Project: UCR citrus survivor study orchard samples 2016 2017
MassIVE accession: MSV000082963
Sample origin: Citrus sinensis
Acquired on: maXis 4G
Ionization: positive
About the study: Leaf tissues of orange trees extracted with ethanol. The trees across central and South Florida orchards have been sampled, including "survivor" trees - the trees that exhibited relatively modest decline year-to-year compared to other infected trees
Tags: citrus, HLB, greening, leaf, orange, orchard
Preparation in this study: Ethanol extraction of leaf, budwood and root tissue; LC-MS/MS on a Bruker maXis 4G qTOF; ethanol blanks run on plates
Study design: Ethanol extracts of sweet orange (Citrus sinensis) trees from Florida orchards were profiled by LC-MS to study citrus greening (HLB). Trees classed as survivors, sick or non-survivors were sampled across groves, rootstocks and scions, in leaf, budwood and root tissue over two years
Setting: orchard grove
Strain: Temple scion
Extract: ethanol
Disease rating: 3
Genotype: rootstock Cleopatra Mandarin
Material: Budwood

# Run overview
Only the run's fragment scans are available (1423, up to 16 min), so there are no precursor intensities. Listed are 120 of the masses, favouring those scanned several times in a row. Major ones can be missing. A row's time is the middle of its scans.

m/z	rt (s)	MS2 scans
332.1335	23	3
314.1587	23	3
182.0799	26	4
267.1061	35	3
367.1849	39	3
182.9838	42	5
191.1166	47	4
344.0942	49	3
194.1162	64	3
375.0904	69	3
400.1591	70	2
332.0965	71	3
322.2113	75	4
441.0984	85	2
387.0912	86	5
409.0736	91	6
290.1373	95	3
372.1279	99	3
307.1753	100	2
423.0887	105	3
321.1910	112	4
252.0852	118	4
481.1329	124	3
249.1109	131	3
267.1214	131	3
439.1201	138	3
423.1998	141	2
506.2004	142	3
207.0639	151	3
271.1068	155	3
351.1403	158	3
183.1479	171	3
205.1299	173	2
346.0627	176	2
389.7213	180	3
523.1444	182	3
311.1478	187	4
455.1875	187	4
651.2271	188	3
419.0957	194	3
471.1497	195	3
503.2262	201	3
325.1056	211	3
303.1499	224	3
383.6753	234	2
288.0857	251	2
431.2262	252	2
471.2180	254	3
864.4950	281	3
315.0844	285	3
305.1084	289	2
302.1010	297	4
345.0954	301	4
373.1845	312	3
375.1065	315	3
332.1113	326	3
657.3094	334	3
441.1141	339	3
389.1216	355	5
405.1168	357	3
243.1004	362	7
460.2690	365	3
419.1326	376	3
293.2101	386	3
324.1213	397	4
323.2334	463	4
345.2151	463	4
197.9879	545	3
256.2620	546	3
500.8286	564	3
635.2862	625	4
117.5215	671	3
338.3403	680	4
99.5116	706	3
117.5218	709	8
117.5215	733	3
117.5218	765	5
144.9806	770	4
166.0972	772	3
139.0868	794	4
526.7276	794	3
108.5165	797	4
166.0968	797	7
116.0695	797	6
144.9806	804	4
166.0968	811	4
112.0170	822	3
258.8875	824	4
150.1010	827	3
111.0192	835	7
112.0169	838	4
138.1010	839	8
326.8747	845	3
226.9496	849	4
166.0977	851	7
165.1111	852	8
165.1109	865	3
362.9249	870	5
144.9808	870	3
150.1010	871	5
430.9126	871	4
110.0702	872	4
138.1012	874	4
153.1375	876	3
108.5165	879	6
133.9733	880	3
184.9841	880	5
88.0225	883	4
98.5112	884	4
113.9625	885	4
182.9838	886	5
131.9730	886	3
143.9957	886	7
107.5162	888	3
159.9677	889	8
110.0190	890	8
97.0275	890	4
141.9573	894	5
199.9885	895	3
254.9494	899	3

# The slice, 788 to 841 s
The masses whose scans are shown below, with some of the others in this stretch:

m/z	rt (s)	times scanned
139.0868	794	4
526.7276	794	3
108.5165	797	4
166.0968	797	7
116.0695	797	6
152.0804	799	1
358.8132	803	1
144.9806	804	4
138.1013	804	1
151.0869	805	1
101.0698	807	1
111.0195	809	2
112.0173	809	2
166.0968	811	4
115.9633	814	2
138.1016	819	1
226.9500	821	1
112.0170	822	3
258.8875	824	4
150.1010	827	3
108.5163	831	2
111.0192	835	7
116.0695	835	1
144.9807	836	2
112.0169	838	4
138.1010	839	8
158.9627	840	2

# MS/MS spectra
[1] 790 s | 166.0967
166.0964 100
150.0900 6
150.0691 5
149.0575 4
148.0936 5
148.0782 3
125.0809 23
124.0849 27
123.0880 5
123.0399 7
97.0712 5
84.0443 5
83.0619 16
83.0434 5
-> Ion formula C8H12N3O+; adduct and structure open. A better scan would help confirm this.

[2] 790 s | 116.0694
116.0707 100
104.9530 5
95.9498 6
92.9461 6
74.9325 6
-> Tentative composition C5H10NO2+. A better scan would help confirm this.

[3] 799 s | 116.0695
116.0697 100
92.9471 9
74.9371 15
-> Tentative composition C5H10NO2+.

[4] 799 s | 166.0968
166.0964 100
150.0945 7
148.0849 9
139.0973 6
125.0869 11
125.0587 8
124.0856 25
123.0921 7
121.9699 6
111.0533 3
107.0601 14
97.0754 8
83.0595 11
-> Tentative composition C8H12N3O+. (p = 0.64).
Assigned peaks: 83.0595 = C4H7N2+ (loss of C4H5NO); 97.0754 = C5H9N2+ (loss of C3H3NO); 107.0601 = C6H7N2+ (loss of C2H5NO); 123.0921 = C7H11N2+ (loss of HNCO); 124.0856 = C6H10N3+ (loss of C2H2O); 166.0964 = C8H12N3O+ precursor

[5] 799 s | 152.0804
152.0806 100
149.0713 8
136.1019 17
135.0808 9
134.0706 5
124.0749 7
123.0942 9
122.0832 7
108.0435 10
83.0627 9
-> Tentative composition C7H10N3O+. A better scan would help confirm this.

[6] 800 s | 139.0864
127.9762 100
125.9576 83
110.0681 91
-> Ion C7H11N2O+, likely [M+H]+ of C7H10N2O; structure open.

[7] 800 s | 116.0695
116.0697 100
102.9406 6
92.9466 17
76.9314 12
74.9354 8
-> Ion formula C5H10NO2+; adduct and structure open. A better scan would help confirm this.

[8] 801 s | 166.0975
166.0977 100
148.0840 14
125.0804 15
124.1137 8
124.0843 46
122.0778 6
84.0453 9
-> Tentative composition C8H12N3O+. A better scan would help confirm this.

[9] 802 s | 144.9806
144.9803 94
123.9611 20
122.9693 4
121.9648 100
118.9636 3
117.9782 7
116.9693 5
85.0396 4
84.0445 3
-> Reads as inorganic or metal-containing ion. (p = 0.80)

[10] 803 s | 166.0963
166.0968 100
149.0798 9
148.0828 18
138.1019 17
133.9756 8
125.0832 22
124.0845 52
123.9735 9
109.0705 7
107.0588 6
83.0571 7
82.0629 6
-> Ion formula C8H12N3O+; adduct and structure open. A better scan would help confirm this.

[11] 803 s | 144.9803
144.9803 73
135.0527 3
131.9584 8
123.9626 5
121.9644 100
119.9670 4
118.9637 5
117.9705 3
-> Reads as inorganic or metal-containing ion. (p = 0.80)

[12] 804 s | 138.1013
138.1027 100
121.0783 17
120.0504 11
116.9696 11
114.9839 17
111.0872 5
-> Tentative composition C7H12N3+. A better scan would help confirm this.

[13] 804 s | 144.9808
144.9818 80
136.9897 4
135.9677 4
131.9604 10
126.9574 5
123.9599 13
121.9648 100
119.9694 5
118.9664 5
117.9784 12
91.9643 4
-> Reads as inorganic or metal-containing ion. (p = 0.80)

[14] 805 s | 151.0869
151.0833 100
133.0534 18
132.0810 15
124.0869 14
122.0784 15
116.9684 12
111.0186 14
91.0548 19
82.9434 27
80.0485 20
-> Ion formula C8H11N2O+; adduct and structure open. A better scan would help confirm this.

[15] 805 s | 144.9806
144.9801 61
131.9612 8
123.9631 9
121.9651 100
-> Reads as inorganic or metal-containing ion. (p = 0.80)

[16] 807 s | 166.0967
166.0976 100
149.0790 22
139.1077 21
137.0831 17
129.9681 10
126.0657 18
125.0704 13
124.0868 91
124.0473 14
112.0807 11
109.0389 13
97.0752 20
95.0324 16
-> Ion C8H12N3O+, likely [M+H]+ of C8H11N3O; structure open. A better scan would help confirm this. (p = 0.82).
Assigned peaks: 97.0752 = C5H9N2+ (loss of C3H3NO); 109.0389 = C5H5N2O+ (loss of C3H7N); 124.0868 = C6H10N3+ (loss of C2H2O); 125.0704 = C6H9N2O+ (loss of C2H3N); 126.0657 = C5H8N3O+ (loss of C3H4); 166.0976 = C8H12N3O+ precursor
Chance of each structure for C8H11N3O [M+H]+: N-(2,5-dimethylpyrimidin-4-yl)acetamide, CC(=O)Nc1nc(C)ncc1C (in silico) (0.06); N-(2,6-dimethylpyrimidin-4-yl)acetamide, CC(=O)Nc1cc(C)nc(C)n1 (in silico) (0.05); N-(4,6-dimethylpyrimidin-2-yl)acetamide, CC(=O)Nc1nc(C)cc(C)n1 (0.05); other (0.84)

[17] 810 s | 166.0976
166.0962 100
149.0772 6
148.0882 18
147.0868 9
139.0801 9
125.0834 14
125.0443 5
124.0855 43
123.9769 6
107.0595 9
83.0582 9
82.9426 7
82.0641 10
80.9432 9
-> Ion C8H12N3O+, likely [M+H]+ of C8H11N3O; structure open.

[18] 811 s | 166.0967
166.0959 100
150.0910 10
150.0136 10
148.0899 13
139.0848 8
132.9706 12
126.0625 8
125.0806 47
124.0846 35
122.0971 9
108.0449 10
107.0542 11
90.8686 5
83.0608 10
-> Tentative composition C8H12N3O+. A better scan would help confirm this.

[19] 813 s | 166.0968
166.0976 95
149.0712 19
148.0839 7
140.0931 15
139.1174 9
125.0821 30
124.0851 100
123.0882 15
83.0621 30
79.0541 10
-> Tentative composition C8H12N3O+. A better scan would help confirm this.

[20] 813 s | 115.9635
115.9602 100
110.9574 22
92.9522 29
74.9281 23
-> Reads as inorganic or metal-containing ion. A better scan would help confirm this. (p = 0.77)

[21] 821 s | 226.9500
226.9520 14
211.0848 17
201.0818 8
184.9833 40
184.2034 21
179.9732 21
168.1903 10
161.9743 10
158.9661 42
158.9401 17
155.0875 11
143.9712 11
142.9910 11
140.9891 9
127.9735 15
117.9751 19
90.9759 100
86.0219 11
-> Reads as salt cluster ion. A better scan would help confirm this. (p = 0.77)

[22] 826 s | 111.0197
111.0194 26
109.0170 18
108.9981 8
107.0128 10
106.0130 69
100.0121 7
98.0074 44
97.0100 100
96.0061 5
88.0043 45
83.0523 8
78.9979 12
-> Tentative composition C2H8O3P+. A better scan would help confirm this.

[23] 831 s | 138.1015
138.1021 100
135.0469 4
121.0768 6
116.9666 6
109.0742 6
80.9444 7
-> Tentative composition C7H12N3+. A better scan would help confirm this.

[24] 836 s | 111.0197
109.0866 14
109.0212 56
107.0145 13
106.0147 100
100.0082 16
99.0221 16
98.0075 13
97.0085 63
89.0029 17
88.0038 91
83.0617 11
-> Tentative composition C2H8O3P+. A better scan would help confirm this.

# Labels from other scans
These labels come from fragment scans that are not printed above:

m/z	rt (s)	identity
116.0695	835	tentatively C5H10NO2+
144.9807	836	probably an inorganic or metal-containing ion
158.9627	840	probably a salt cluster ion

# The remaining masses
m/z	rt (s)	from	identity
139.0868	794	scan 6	probably C7H10N2O [M+H]+
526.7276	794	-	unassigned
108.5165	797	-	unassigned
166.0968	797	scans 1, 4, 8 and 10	probably C8H12N3O+
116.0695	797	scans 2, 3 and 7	tentatively C5H10NO2+
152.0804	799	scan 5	tentatively C7H10N3O+
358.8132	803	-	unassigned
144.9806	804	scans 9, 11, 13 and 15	probably an inorganic or metal-containing ion
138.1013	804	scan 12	tentatively C7H12N3+
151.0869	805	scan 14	probably C8H11N2O+
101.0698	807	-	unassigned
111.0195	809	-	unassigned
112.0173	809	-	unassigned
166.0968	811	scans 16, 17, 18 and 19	probably C8H11N3O [M+H]+
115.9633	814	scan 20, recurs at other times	probably an inorganic or metal-containing ion (perhaps background, or a peak's tail)
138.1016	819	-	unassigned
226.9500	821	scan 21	probably a salt cluster ion
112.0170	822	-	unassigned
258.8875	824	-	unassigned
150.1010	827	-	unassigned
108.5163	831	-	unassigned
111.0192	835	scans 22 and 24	tentatively C2H8O3P+
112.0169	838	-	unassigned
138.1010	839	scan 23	tentatively C7H12N3+